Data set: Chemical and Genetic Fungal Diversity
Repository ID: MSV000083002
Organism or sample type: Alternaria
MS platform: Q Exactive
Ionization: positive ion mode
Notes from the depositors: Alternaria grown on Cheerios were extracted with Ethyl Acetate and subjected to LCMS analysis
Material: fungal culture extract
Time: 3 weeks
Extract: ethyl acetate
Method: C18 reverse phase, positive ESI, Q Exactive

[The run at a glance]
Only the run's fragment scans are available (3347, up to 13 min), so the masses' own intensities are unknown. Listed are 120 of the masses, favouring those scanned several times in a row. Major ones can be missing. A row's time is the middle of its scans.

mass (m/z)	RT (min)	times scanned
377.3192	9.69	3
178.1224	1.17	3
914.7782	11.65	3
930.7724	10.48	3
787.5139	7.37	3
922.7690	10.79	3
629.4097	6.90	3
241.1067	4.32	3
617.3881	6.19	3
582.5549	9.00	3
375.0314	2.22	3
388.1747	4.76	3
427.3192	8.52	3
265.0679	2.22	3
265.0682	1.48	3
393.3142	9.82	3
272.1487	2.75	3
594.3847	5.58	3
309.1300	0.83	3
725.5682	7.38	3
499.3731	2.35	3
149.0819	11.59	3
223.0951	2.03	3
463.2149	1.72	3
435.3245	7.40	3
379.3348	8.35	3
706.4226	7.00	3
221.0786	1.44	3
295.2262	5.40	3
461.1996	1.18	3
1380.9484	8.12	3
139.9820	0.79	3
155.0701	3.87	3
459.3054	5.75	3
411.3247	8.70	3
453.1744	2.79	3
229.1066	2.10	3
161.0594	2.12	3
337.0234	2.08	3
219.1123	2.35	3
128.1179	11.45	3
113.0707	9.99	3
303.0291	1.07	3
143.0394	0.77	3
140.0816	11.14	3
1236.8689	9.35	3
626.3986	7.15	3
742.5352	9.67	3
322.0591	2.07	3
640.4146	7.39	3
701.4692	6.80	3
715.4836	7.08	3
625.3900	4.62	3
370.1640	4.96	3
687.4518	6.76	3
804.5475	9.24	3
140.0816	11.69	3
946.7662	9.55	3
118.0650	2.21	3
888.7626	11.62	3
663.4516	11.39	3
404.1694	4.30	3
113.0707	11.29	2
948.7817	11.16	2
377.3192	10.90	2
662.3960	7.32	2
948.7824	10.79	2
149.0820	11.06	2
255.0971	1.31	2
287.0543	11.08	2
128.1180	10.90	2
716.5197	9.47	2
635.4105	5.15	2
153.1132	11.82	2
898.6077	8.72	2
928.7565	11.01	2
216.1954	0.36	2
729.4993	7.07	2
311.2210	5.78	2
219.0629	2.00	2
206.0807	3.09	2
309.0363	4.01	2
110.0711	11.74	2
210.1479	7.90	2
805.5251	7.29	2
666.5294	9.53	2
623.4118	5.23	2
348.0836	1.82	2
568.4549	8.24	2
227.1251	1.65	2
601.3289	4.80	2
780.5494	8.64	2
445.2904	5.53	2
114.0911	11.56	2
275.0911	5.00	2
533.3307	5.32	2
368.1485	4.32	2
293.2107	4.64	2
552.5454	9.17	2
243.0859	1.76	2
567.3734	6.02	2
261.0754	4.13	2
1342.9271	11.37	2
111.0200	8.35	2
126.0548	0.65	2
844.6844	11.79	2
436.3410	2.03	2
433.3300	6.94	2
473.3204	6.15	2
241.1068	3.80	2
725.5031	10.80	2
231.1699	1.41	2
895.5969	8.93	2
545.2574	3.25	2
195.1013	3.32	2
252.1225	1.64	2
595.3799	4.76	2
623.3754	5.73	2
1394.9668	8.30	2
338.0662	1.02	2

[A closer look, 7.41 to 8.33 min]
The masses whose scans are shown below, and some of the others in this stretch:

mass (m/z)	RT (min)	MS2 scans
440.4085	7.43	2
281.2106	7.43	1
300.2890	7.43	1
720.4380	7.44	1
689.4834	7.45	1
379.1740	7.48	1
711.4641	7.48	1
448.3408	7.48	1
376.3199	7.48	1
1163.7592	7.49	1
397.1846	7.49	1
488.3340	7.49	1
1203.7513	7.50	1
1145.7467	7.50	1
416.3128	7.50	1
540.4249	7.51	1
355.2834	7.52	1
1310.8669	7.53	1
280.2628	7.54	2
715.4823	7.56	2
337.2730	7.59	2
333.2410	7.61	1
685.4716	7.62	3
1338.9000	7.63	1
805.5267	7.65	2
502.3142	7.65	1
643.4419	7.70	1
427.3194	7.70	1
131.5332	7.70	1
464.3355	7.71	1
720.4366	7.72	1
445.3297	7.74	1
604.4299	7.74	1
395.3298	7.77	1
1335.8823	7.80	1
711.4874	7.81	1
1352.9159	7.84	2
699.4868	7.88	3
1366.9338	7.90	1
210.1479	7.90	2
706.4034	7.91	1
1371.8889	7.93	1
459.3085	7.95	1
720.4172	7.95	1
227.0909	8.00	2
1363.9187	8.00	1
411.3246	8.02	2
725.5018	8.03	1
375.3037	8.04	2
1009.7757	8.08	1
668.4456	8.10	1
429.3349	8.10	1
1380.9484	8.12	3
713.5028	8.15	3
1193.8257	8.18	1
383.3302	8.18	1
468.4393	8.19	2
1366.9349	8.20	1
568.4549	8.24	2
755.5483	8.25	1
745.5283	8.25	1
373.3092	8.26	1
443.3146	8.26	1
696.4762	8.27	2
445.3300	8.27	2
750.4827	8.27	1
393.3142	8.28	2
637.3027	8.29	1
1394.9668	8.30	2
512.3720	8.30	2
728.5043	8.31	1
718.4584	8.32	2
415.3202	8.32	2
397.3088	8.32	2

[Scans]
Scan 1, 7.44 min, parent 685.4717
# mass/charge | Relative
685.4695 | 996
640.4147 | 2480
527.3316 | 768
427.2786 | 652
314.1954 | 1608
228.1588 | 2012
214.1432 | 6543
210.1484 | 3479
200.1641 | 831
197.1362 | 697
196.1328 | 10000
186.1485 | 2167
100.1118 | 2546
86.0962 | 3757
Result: The ion is C35H65N4O9+.
Peak assignments:
m/z 86.0962 C5H12N+
m/z 100.1118 C6H14N+
m/z 186.1485 C10H20NO2+
m/z 196.1328 C11H18NO2+
m/z 200.1641 C11H22NO2+
m/z 210.1484 C12H20NO2+
m/z 214.1432 C11H20NO3+
m/z 228.1588 C12H22NO3+
m/z 314.1954 C16H28NO5+
m/z 427.2786 C22H39N2O6+
m/z 527.3316 C27H47N2O8+
m/z 640.4147 C33H58N3O9+ (loss of C2H7N)
m/z 685.4695 C35H65N4O9+ (precursor)

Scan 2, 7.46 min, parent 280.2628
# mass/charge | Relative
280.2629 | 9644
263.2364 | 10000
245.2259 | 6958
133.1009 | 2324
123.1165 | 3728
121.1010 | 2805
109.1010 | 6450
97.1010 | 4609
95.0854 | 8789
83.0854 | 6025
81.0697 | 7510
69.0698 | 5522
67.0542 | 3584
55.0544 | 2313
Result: A weak lead: FA 18:2 amide, C18H33NO, [M+H]+.
Peak assignments:
m/z 55.0544 C4H7+
m/z 67.0542 C5H7+
m/z 69.0698 C5H9+
m/z 81.0697 C6H9+
m/z 83.0854 C6H11+
m/z 95.0854 C7H11+
m/z 97.1010 C7H13+
m/z 109.1010 C8H13+
m/z 121.1010 C9H13+
m/z 123.1165 C9H15+
m/z 133.1009 C10H13+
m/z 245.2259 C18H29+ (loss of H2O + NH3)
m/z 263.2364 C18H31O+ (loss of NH3)
m/z 280.2629 C18H34NO+ (precursor)

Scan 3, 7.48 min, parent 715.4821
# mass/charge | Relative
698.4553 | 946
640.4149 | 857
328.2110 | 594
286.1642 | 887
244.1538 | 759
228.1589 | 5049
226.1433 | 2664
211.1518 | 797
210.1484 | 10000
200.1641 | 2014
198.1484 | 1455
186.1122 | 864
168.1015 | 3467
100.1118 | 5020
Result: C36H67N4O10+; most likely C36H63N3O10 as [M+NH4]+. No structure assigned. Class: Peptidomimetics.
Peak assignments:
m/z 100.1118 C6H14N+
m/z 168.1015 C9H14NO2+
m/z 186.1122 C9H16NO3+
m/z 198.1484 C11H20NO2+
m/z 200.1641 C11H22NO2+
m/z 210.1484 C12H20NO2+
m/z 226.1433 C12H20NO3+
m/z 228.1589 C12H22NO3+
m/z 244.1538 C12H22NO4+
m/z 286.1642 C14H24NO5+
m/z 328.2110 C17H30NO5+
m/z 640.4149 C33H58N3O9+ (loss of C3H9NO)
m/z 698.4553 C36H64N3O10+ (loss of NH3)

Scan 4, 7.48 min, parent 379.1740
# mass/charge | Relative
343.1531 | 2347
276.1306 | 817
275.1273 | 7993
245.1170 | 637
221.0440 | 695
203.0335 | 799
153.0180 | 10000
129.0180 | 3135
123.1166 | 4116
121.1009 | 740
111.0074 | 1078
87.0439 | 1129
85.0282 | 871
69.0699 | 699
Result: The ion is C20H27O7+.
Peak assignments:
m/z 69.0699 C5H9+
m/z 85.0282 C4H5O2+
m/z 87.0439 C4H7O2+
m/z 111.0074 C5H3O3+
m/z 121.1009 C9H13+
m/z 123.1166 C9H15+
m/z 129.0180 C5H5O4+
m/z 153.0180 C7H5O4+
m/z 203.0335 C11H7O4+
m/z 221.0440 C11H9O5+
m/z 245.1170 C15H17O3+
m/z 275.1273 C16H19O4+
m/z 343.1531 C20H23O5+ (loss of 2 H2O)

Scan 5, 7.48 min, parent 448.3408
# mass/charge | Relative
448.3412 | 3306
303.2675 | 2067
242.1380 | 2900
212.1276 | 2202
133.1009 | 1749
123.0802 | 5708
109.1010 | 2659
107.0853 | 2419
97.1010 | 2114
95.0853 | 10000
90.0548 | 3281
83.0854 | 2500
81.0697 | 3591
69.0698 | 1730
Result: The ion is C27H46NO4+.
Peak assignments:
m/z 69.0698 C5H9+
m/z 81.0697 C6H9+
m/z 83.0854 C6H11+
m/z 90.0548 C3H8NO2+
m/z 95.0853 C7H11+
m/z 97.1010 C7H13+
m/z 107.0853 C8H11+
m/z 109.1010 C8H13+
m/z 123.0802 C8H11O+
m/z 133.1009 C10H13+
m/z 212.1276 C11H18NO3+
m/z 242.1380 C12H20NO4+
m/z 303.2675 C21H35O+
m/z 448.3412 C27H46NO4+ (precursor)

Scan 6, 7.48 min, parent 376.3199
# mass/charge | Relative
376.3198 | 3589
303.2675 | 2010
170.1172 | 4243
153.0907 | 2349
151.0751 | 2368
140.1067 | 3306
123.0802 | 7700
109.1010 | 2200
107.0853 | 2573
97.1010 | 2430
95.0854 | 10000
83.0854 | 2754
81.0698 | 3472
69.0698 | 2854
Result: The ion is C24H42NO2+.
Peak assignments:
m/z 69.0698 C5H9+
m/z 81.0698 C6H9+
m/z 83.0854 C6H11+
m/z 95.0854 C7H11+
m/z 97.1010 C7H13+
m/z 107.0853 C8H11+
m/z 109.1010 C8H13+
m/z 123.0802 C8H11O+
m/z 140.1067 C8H14NO+
m/z 151.0751 C9H11O2+
m/z 153.0907 C9H13O2+
m/z 170.1172 C9H16NO2+
m/z 303.2675 C21H35O+ (loss of C3H7NO)
m/z 376.3198 C24H42NO2+ (precursor)

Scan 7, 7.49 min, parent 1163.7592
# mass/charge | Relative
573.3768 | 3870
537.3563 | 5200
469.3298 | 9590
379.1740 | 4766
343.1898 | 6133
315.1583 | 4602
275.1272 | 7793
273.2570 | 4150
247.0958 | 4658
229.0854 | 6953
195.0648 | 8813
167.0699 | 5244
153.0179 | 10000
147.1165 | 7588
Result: Low-mass fragments fit 147.1165 C11H15+. No confident formula. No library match.

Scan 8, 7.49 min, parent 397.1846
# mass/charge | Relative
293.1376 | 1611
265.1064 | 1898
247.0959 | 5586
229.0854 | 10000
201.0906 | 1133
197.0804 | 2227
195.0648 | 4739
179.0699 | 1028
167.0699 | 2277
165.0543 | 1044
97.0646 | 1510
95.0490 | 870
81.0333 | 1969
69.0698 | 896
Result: Ion formula probably C20H29O8+.
Peak assignments:
m/z 69.0698 C5H9+
m/z 81.0333 C5H5O+
m/z 95.0490 C6H7O+
m/z 97.0646 C6H9O+
m/z 165.0543 C9H9O3+
m/z 167.0699 C9H11O3+
m/z 179.0699 C10H11O3+
m/z 195.0648 C10H11O4+
m/z 197.0804 C10H13O4+
m/z 201.0906 C13H13O2+
m/z 247.0959 C14H15O4+
m/z 265.1064 C14H17O5+
m/z 293.1376 C16H21O5+

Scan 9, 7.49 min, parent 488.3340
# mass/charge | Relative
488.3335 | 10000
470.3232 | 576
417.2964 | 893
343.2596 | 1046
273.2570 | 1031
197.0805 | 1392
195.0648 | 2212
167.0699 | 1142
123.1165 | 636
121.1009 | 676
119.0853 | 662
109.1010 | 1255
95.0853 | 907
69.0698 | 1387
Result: Losses from the precursor: H2O to 470.3232. Low-mass fragments fit 123.1165 C9H15+, 121.1009 C9H13+, 119.0853 C9H11+, 109.1010 C8H13+, 95.0853 C7H11+, 69.0698 C5H9+. Ranked ion formulas (unconfirmed): C27H47NNaO5+, score 0.16. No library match.

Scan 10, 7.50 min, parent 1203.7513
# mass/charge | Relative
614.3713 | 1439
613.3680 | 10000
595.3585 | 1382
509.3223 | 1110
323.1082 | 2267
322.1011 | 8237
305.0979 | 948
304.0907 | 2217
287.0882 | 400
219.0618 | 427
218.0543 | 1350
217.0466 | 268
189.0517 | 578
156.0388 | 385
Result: Ion formula probably C68H108NaO16+.
Peak assignments:
m/z 189.0517 C9H10NaO3+
m/z 218.0543 C10H11NaO4+•
m/z 219.0618 C10H12NaO4+
m/z 304.0907 C14H17NaO6+•
m/z 305.0979 C14H18NaO6+
m/z 322.1011 C14H19NaO7+•
m/z 323.1082 C14H20NaO7+
m/z 509.3223 C30H46NaO5+

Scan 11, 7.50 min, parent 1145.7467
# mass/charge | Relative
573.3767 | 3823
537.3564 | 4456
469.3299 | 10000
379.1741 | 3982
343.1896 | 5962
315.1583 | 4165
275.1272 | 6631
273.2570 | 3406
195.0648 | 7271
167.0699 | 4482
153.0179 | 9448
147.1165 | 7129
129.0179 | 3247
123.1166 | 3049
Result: Low-mass fragments fit 147.1165 C11H15+, 123.1166 C9H15+. No confident formula. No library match.

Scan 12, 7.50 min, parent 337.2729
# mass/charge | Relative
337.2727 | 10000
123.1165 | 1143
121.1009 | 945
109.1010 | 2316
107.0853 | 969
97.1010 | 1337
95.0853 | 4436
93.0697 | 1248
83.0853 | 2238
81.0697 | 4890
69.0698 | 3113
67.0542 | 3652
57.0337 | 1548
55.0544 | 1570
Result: The ion is C21H37O3+.
Peak assignments:
m/z 55.0544 C4H7+
m/z 57.0337 C3H5O+
m/z 67.0542 C5H7+
m/z 69.0698 C5H9+
m/z 81.0697 C6H9+
m/z 83.0853 C6H11+
m/z 93.0697 C7H9+
m/z 95.0853 C7H11+
m/z 97.1010 C7H13+
m/z 107.0853 C8H11+
m/z 109.1010 C8H13+
m/z 121.1009 C9H13+
m/z 123.1165 C9H15+
m/z 337.2727 C21H37O3+ (precursor)

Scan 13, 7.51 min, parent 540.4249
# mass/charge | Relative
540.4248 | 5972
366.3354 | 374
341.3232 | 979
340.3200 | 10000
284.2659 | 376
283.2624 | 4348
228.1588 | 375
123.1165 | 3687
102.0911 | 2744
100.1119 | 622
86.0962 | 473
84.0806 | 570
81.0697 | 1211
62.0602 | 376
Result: C31H58NO6+; most likely C31H57NO6 as [M+H]+. No structure assigned.
Peak assignments:
m/z 81.0697 C6H9+
m/z 84.0806 C5H10N+
m/z 86.0962 C5H12N+
m/z 100.1119 C6H14N+
m/z 102.0911 C5H12NO+
m/z 123.1165 C9H15+
m/z 283.2624 C18H35O2+
m/z 340.3200 C21H42NO2+
m/z 540.4248 C31H58NO6+ (precursor)
Ranked candidates for C31H57NO6 [M+H]+:
23% CCCCCCCCCCCCCCCC(=O)OCCN1C(C)(C)CC(OC(=O)CCC(=O)O)CC1(C)C (in silico)
77% none of these

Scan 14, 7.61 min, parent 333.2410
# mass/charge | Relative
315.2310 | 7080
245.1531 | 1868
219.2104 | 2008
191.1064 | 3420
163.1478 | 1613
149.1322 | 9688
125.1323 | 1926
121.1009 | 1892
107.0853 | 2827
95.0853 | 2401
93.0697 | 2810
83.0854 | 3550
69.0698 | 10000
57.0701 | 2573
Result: C21H33O3+; most likely C21H32O3 as [M+H]+. No structure assigned.
Peak assignments:
m/z 57.0701 C4H9+
m/z 69.0698 C5H9+
m/z 83.0854 C6H11+
m/z 93.0697 C7H9+
m/z 95.0853 C7H11+
m/z 107.0853 C8H11+
m/z 121.1009 C9H13+
m/z 125.1323 C9H17+
m/z 149.1322 C11H17+
m/z 163.1478 C12H19+
m/z 191.1064 C12H15O2+
m/z 219.2104 C16H27+
m/z 245.1531 C16H21O2+ (loss of C5H12O)
m/z 315.2310 C21H31O2+ (loss of H2O)
Ranked candidates for C21H32O3 [M+H]+:
33% Demethylincisterol A3, CC(C)C(C)C=CC(C)C1CCC2C3=CC(=O)OC3(O)CCC21C
12% Camphosterol A, CC(C=CC(C)C1CCC2C3=CC(=O)OC3CCC21C)C(C)CO
5% Fusariumin C, CCC(C)C(C)C=CC(C)C1CCC2=C(C(=O)O)C(=O)CCC21C
5% Fusosteride A, CC(C)C(C)C=CC(C)C1CCC2=C(CC(=O)O)C(=O)CCC21C
45% none of these

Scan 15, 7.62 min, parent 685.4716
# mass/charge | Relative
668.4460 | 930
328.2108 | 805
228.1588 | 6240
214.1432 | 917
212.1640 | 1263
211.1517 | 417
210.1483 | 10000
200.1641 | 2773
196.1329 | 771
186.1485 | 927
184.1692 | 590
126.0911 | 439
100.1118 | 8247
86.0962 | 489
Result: C35H65N4O9+; most likely C35H61N3O9 as [M+NH4]+. No structure assigned.
Peak assignments:
m/z 86.0962 C5H12N+
m/z 100.1118 C6H14N+
m/z 126.0911 C7H12NO+
m/z 184.1692 C11H22NO+
m/z 186.1485 C10H20NO2+
m/z 196.1329 C11H18NO2+
m/z 200.1641 C11H22NO2+
m/z 210.1483 C12H20NO2+
m/z 212.1640 C12H22NO2+
m/z 214.1432 C11H20NO3+
m/z 228.1588 C12H22NO3+
m/z 328.2108 C17H30NO5+
m/z 668.4460 C35H62N3O9+ (loss of NH3)
Ranked candidates for C35H61N3O9 [M+NH4]+:
10% Enniatin A1, CCC(C)C1C(=O)OC(C(C)C)C(=O)N(C)C(C(C)CC)C(=O)OC(C(C)C)C(=O)N(C)C(C(C)C)C(=O)OC(C(C)C)C(=O)N1C
3% CCC(C)C1C(=O)OC(C(C)C)C(=O)N(C)C(CC(C)C)C(=O)OC(C(C)C)C(=O)N(C)C(C(C)C)C(=O)OC(C(C)C)C(=O)N1C
87% none of these

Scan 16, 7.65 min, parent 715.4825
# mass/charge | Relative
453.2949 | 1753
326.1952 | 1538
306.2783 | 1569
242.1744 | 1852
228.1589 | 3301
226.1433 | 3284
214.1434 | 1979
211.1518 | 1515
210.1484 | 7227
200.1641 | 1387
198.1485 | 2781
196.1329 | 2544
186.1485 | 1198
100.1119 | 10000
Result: C36H67N4O10+; most likely C36H63N3O10 as [M+NH4]+. No structure assigned.
Peak assignments:
m/z 100.1119 C6H14N+
m/z 186.1485 C10H20NO2+
m/z 196.1329 C11H18NO2+
m/z 198.1485 C11H20NO2+
m/z 200.1641 C11H22NO2+
m/z 210.1484 C12H20NO2+
m/z 214.1434 C11H20NO3+
m/z 226.1433 C12H20NO3+
m/z 228.1589 C12H22NO3+
m/z 242.1744 C13H24NO3+
m/z 306.2783 C20H36NO+
m/z 326.1952 C17H28NO5+
m/z 453.2949 C24H41N2O6+

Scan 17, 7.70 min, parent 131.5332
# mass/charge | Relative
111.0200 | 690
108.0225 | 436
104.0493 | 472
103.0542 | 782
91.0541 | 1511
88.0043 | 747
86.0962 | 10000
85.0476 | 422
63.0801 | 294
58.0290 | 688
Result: No confident formula. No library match.

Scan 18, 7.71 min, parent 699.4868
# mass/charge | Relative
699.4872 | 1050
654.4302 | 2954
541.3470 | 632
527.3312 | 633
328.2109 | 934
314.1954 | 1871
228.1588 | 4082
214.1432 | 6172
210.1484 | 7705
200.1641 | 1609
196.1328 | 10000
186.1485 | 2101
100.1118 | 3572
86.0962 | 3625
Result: Ion formula probably C36H67N4O9+.
Peak assignments:
m/z 86.0962 C5H12N+
m/z 100.1118 C6H14N+
m/z 186.1485 C10H20NO2+
m/z 196.1328 C11H18NO2+
m/z 200.1641 C11H22NO2+
m/z 210.1484 C12H20NO2+
m/z 214.1432 C11H20NO3+
m/z 228.1588 C12H22NO3+
m/z 314.1954 C16H28NO5+
m/z 328.2109 C17H30NO5+
m/z 527.3312 C27H47N2O8+
m/z 541.3470 C28H49N2O8+
m/z 654.4302 C34H60N3O9+ (loss of C2H7N)
m/z 699.4872 C36H67N4O9+ (precursor)

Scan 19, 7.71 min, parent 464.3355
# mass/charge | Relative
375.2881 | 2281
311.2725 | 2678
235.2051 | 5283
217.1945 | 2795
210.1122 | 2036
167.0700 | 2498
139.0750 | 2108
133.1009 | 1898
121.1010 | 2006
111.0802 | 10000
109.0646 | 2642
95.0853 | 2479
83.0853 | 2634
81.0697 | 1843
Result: The ion is C27H46NO5+.
Peak assignments:
m/z 81.0697 C6H9+
m/z 83.0853 C6H11+
m/z 95.0853 C7H11+
m/z 109.0646 C7H9O+
m/z 111.0802 C7H11O+
m/z 121.1010 C9H13+
m/z 133.1009 C10H13+
m/z 139.0750 C8H11O2+
m/z 167.0700 C9H11O3+
m/z 210.1122 C11H16NO3+
m/z 217.1945 C16H25+
m/z 235.2051 C16H27O+
m/z 311.2725 C23H35+
m/z 375.2881 C24H39O3+ (loss of C3H7NO2)

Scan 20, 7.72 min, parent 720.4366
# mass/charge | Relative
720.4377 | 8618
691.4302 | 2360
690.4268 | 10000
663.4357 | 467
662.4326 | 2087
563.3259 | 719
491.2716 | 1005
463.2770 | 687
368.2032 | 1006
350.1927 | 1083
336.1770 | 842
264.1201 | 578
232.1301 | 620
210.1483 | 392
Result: Ion formula probably C36H63N3NaO10+. Another ion of the same compound would help confirm this.
Peak assignments:
m/z 232.1301 C12H19NNaO2+
m/z 264.1201 C12H19NNaO4+
m/z 463.2770 C23H40N2NaO6+
m/z 491.2716 C24H40N2NaO7+
m/z 662.4326 C34H61N3NaO8+ (loss of C2H2O2)
m/z 690.4268 C35H61N3NaO9+ (loss of CH2O)
m/z 720.4377 C36H63N3NaO10+ (precursor)

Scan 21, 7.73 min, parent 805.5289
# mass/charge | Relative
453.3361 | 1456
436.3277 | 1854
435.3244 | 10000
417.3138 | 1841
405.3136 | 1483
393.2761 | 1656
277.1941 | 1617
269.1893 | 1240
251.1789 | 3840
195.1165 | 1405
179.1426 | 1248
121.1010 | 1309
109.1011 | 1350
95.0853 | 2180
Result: Low-mass fragments fit 121.1010 C9H13+, 109.1011 C8H13+, 95.0853 C7H11+. No confident formula. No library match.

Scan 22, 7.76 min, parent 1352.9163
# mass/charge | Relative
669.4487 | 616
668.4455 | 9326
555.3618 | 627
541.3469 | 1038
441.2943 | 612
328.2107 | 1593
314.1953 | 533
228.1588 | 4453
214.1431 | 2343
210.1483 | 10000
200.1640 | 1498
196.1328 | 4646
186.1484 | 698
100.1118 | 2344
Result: Tentatively CCC(C)C1C(=O)OC(C(C)C)C(=O)N(C)C(CC(C)C)C(=O)OC(C(C)C)C(=O)N(C)C(C(C)C)C(=O)OC(C(C)C)C(=O)N1C or a related isomer (C35H61N3O9, [2M+NH4]+). Class: Peptidomimetics. Another ion of the same compound would help confirm this.
Peak assignments:
m/z 100.1118 C6H14N+
m/z 186.1484 C10H20NO2+
m/z 196.1328 C11H18NO2+
m/z 200.1640 C11H22NO2+
m/z 210.1483 C12H20NO2+
m/z 214.1431 C11H20NO3+
m/z 228.1588 C12H22NO3+
m/z 314.1953 C16H28NO5+
m/z 328.2107 C17H30NO5+
m/z 441.2943 C23H41N2O6+

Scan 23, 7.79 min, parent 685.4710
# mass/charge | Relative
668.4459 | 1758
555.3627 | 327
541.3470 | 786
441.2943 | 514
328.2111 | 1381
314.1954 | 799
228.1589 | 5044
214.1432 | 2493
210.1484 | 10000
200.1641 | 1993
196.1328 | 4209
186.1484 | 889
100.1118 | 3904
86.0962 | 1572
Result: C35H65N4O9+; most likely C35H61N3O9 as [M+NH4]+. No structure assigned.
Peak assignments:
m/z 86.0962 C5H12N+
m/z 100.1118 C6H14N+
m/z 186.1484 C10H20NO2+
m/z 196.1328 C11H18NO2+
m/z 200.1641 C11H22NO2+
m/z 210.1484 C12H20NO2+
m/z 214.1432 C11H20NO3+
m/z 228.1589 C12H22NO3+
m/z 314.1954 C16H28NO5+
m/z 328.2111 C17H30NO5+
m/z 441.2943 C23H41N2O6+
m/z 541.3470 C28H49N2O8+
m/z 668.4459 C35H62N3O9+ (loss of NH3)
Ranked candidates for C35H61N3O9 [M+NH4]+:
10% Enniatin A1, CCC(C)C1C(=O)OC(C(C)C)C(=O)N(C)C(C(C)CC)C(=O)OC(C(C)C)C(=O)N(C)C(C(C)C)C(=O)OC(C(C)C)C(=O)N1C
3% CCC(C)C1C(=O)OC(C(C)C)C(=O)N(C)C(CC(C)C)C(=O)OC(C(C)C)C(=O)N(C)C(C(C)C)C(=O)OC(C(C)C)C(=O)N1C
87% none of these

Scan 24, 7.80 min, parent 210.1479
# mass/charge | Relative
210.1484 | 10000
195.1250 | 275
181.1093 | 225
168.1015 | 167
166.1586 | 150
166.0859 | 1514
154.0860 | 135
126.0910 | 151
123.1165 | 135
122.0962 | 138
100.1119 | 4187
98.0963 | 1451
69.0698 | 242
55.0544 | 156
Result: Ion formula probably C12H20NO2+. Possibly formed in the source.
Peak assignments:
m/z 69.0698 C5H9+
m/z 98.0963 C6H12N+
m/z 100.1119 C6H14N+
m/z 166.0859 C9H12NO2+ (loss of C3H8)
m/z 210.1484 C12H20NO2+ (precursor)

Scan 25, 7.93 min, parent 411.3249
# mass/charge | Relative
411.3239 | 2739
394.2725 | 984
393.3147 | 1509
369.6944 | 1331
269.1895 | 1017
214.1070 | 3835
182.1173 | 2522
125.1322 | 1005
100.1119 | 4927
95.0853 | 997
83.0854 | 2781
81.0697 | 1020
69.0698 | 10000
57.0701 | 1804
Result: The ion is C28H43O2+. This scan alone may not settle the call.
Peak assignments:
m/z 57.0701 C4H9+
m/z 69.0698 C5H9+
m/z 81.0697 C6H9+
m/z 83.0854 C6H11+
m/z 95.0853 C7H11+
m/z 125.1322 C9H17+
m/z 269.1895 C19H25O+
m/z 393.3147 C28H41O+ (loss of H2O)
m/z 411.3239 C28H43O2+ (precursor)

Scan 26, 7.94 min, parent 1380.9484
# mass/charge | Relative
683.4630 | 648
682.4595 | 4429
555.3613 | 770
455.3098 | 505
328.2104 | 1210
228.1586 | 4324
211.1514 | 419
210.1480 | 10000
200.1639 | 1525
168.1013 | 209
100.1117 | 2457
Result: Tentatively Enniatin A, CCC(C)C1C(=O)OC(C(C)C)C(=O)N(C)C(C(C)CC)C(=O)OC(C(C)C)C(=O)N(C)C(C(C)CC)C(=O)OC(C(C)C)C(=O)N1C or a related isomer (C36H63N3O9, [2M+NH4]+). Class: Peptidomimetics. Another ion of the same compound would help confirm this.
Peak assignments:
m/z 100.1117 C6H14N+
m/z 200.1639 C11H22NO2+
m/z 210.1480 C12H20NO2+
m/z 228.1586 C12H22NO3+
m/z 328.2104 C17H30NO5+
m/z 455.3098 C24H43N2O6+

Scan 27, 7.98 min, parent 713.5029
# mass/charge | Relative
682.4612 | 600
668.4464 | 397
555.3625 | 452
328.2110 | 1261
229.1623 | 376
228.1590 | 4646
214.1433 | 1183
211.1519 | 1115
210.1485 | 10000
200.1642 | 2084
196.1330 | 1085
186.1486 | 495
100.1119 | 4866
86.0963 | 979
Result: C37H69N4O9+; most likely C37H65N3O9 as [M+NH4]+. No structure assigned. This scan alone may not settle the call.
Peak assignments:
m/z 86.0963 C5H12N+
m/z 100.1119 C6H14N+
m/z 186.1486 C10H20NO2+
m/z 196.1330 C11H18NO2+
m/z 200.1642 C11H22NO2+
m/z 210.1485 C12H20NO2+
m/z 214.1433 C11H20NO3+
m/z 228.1590 C12H22NO3+
m/z 328.2110 C17H30NO5+
m/z 555.3625 C29H51N2O8+
m/z 682.4612 C36H64N3O9+ (loss of CH5N)
Ranked candidates for C37H65N3O9 [M+NH4]+:
6% CCC(C)C1C(=O)OC(C(C)C)C(=O)N(C)C(C(C)CC)C(=O)OC(C(C)C)C(=O)N(C)C(C(C)CC)C(=O)OC(CC(C)C)C(=O)N1C (in silico)
4% CCC(C)C1OC(=O)C(C(C)C)N(C)C(=O)C(C(C)CC)OC(=O)C(C(C)C)N(C)C(=O)C(C(C)CC)OC(=O)C(CC(C)C)N(C)C1=O
90% none of these

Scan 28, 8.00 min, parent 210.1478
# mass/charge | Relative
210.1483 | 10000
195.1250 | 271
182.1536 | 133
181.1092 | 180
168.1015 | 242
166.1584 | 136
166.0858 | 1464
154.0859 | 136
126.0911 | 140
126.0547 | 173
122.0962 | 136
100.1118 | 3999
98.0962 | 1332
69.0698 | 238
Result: Ion formula probably C12H20NO2+.
Peak assignments:
m/z 69.0698 C5H9+
m/z 98.0962 C6H12N+
m/z 100.1118 C6H14N+
m/z 126.0547 C6H8NO2+ (loss of C6H12)
m/z 166.0858 C9H12NO2+ (loss of C3H8)
m/z 168.1015 C9H14NO2+ (loss of C3H6)
m/z 210.1483 C12H20NO2+ (precursor)

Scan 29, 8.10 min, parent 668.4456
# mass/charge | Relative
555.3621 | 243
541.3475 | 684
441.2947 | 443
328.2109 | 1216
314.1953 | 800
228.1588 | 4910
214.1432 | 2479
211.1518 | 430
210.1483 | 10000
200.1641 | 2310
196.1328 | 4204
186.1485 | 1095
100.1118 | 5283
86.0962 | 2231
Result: Tentatively CCC(C)C1C(=O)OC(C(C)C)C(=O)N(C)C(CC(C)C)C(=O)OC(C(C)C)C(=O)N(C)C(C(C)C)C(=O)OC(C(C)C)C(=O)N1C or a related isomer (C35H61N3O9, [M+H]+). Class: Peptidomimetics.
Peak assignments:
m/z 86.0962 C5H12N+
m/z 100.1118 C6H14N+
m/z 186.1485 C10H20NO2+
m/z 196.1328 C11H18NO2+
m/z 200.1641 C11H22NO2+
m/z 210.1483 C12H20NO2+
m/z 214.1432 C11H20NO3+
m/z 228.1588 C12H22NO3+
m/z 314.1953 C16H28NO5+
m/z 328.2109 C17H30NO5+
m/z 441.2947 C23H41N2O6+
m/z 541.3475 C28H49N2O8+

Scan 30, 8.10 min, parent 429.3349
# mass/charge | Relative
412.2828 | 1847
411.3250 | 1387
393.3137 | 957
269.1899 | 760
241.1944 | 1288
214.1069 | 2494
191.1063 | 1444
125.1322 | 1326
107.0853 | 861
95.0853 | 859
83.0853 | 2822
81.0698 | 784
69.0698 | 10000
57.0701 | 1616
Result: C28H45O3+; most likely C28H44O3 as [M+H]+. No structure assigned.
Peak assignments:
m/z 57.0701 C4H9+
m/z 69.0698 C5H9+
m/z 81.0698 C6H9+
m/z 83.0853 C6H11+
m/z 95.0853 C7H11+
m/z 107.0853 C8H11+
m/z 125.1322 C9H17+
m/z 191.1063 C12H15O2+
m/z 241.1944 C18H25+
m/z 269.1899 C19H25O+
m/z 393.3137 C28H41O+ (loss of 2 H2O)
m/z 411.3250 C28H43O2+ (loss of H2O)
Ranked candidates for C28H44O3 [M+H]+:
16% Ergosterol peroxide, CC(C)C(C)C=CC(C)C1CCC2C1(C)CCC1C23C=CC2(CC(O)CCC12C)OO3
6% 3beta,5alpha-dihydroxyergosta-7,22-dien-6-one, CC(C)C(C)C=CC(C)C1CCC2C3=CC(=O)C4(O)CC(O)CCC4(C)C3CCC21C
78% none of these

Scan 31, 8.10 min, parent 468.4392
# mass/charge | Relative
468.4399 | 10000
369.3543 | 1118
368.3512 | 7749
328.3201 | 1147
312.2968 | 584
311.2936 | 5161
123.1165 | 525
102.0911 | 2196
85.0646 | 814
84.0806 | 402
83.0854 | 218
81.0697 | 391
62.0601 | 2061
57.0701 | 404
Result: [M+H]+ of C29H57NO3; probably CCCCCCCCCCCCCCCCCC(=O)OCCN1C(C)(C)CC(O)CC1(C)C or a near isomer.
Peak assignments:
m/z 57.0701 C4H9+
m/z 62.0601 C2H8NO+
m/z 81.0697 C6H9+
m/z 84.0806 C5H10N+
m/z 85.0646 C5H9O+
m/z 102.0911 C5H12NO+
m/z 123.1165 C9H15+
m/z 311.2936 C20H39O2+
m/z 328.3201 C20H42NO2+
m/z 368.3512 C23H46NO2+
m/z 468.4399 C29H58NO3+ (precursor)

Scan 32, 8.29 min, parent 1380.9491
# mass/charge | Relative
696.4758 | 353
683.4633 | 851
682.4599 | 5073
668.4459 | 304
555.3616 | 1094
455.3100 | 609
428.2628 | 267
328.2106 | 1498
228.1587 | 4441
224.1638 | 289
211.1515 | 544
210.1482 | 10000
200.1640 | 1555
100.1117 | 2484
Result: Tentatively Enniatin A, CCC(C)C1C(=O)OC(C(C)C)C(=O)N(C)C(C(C)CC)C(=O)OC(C(C)C)C(=O)N(C)C(C(C)CC)C(=O)OC(C(C)C)C(=O)N1C or a related isomer (C36H63N3O9, [2M+NH4]+). Class: Peptidomimetics. Another ion of the same compound would help confirm this.
Peak assignments:
m/z 100.1117 C6H14N+
m/z 200.1640 C11H22NO2+
m/z 210.1482 C12H20NO2+
m/z 228.1587 C12H22NO3+
m/z 328.2106 C17H30NO5+

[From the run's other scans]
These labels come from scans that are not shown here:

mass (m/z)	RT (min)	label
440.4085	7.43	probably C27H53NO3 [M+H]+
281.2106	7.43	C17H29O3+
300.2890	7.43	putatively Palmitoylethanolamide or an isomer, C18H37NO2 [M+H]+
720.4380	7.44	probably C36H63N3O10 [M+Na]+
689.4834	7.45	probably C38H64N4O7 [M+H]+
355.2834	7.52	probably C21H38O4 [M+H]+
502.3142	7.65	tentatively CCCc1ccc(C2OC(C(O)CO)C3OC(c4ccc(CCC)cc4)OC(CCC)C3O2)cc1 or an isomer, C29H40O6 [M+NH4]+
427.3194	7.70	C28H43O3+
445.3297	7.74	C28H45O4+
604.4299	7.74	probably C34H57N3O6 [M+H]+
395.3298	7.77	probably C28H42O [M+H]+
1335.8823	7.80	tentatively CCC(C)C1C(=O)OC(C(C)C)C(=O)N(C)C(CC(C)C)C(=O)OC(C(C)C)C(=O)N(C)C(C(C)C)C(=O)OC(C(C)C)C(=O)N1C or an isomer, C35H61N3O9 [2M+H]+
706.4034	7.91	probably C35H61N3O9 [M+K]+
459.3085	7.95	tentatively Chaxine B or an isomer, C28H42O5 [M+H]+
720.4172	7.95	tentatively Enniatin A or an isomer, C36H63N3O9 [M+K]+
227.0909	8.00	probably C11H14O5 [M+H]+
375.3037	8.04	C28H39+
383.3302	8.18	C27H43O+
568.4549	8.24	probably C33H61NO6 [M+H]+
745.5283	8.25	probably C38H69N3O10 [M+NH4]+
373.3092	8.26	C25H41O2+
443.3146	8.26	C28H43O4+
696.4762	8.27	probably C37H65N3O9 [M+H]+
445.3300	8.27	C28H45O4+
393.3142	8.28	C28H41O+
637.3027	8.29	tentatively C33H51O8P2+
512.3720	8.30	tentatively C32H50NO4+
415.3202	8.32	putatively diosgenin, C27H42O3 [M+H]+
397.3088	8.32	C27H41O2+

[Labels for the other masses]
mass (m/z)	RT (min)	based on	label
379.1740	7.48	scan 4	C20H27O7+
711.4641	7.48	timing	probably [M+Na]+ of the molecule that gives 689.4834 (C38H64N4O7)
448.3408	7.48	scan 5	C27H46NO4+
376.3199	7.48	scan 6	C24H42NO2+
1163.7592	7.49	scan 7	unassigned
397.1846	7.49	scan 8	tentatively C20H29O8+
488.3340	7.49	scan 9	unassigned
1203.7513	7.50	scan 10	tentatively C68H108NaO16+
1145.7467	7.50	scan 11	unassigned
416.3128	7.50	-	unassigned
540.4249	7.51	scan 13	probably C31H57NO6 [M+H]+
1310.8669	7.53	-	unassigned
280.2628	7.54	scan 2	tentatively FA 18:2 amide, C18H33NO [M+H]+
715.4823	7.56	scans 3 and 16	probably C36H63N3O10 [M+NH4]+
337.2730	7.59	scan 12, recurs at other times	C21H37O3+ (perhaps background, or a peak's tail)
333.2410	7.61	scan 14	probably C21H32O3 [M+H]+
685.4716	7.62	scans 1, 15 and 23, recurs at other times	probably C35H61N3O9 [M+NH4]+ (perhaps background, or a peak's tail)
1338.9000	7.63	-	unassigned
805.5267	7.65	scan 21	unassigned
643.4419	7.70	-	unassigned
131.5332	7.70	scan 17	unassigned
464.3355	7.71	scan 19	C27H46NO5+
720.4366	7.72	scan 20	tentatively C36H63N3NaO10+
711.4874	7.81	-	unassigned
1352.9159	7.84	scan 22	tentatively CCC(C)C1C(=O)OC(C(C)C)C(=O)N(C)C(CC(C)C)C(=O)OC(C(C)C)C(=O)N(C)C(C(C)C)C(=O)OC(C(C)C)C(=O)N1C or an isomer, C35H61N3O9 [2M+NH4]+
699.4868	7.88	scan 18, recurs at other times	tentatively C36H67N4O9+ (perhaps background, or a peak's tail)
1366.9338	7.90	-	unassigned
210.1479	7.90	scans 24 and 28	tentatively C12H20NO2+
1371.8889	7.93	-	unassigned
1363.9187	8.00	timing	probably [2M+H]+ of the molecule that gives 720.4172 (tentatively Enniatin A or an isomer)
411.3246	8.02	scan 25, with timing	probably [M+H-H2O]+ of the molecule that gives 429.3349 (C28H44O3)
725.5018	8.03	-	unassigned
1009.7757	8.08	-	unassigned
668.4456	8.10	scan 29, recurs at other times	tentatively CCC(C)C1C(=O)OC(C(C)C)C(=O)N(C)C(CC(C)C)C(=O)OC(C(C)C)C(=O)N(C)C(C(C)C)C(=O)OC(C(C)C)C(=O)N1C or an isomer, C35H61N3O9 [M+H]+ (perhaps background, or a peak's tail)
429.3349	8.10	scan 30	probably C28H44O3 [M+H]+
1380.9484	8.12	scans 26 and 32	tentatively Enniatin A or an isomer, C36H63N3O9 [2M+NH4]+
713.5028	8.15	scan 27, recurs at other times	probably C37H65N3O9 [M+NH4]+ (perhaps background, or a peak's tail)
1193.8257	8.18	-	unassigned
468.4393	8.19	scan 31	likely CCCCCCCCCCCCCCCCCC(=O)OCCN1C(C)(C)CC(O)CC1(C)C or an isomer, C29H57NO3 [M+H]+, usually a lab contaminant
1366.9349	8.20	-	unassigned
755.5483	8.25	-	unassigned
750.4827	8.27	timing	probably [M+Na]+ of the molecule that gives 745.5283 (C38H69N3O10)
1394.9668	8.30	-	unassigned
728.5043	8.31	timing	probably [M+H]+ of the molecule that gives 745.5283 (C38H69N3O10)
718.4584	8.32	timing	probably [M+Na]+ of the molecule that gives 696.4762 (C37H65N3O9)

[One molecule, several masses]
- At 7.45 min, 2 masses probably come from one molecule, C38H64N4O7: 689.4834 [M+H]+ and 711.4641 [M+Na]+.
- At 7.95 min, 2 masses probably come from one molecule, tentatively Enniatin A or an isomer (C36H63N3O9): 720.4172 [M+K]+ and 1363.9187 [2M+H]+.
- At 8.10 min, 2 masses probably come from one molecule, C28H44O3: 429.3349 [M+H]+ and 411.3246 [M+H-H2O]+.
- At 8.25 min, 3 masses probably come from one molecule, C38H69N3O10: 745.5283 [M+NH4]+, 728.5043 [M+H]+ and 750.4827 [M+Na]+.
- At 8.27 min, 2 masses probably come from one molecule, C37H65N3O9: 696.4762 [M+H]+ and 718.4584 [M+Na]+.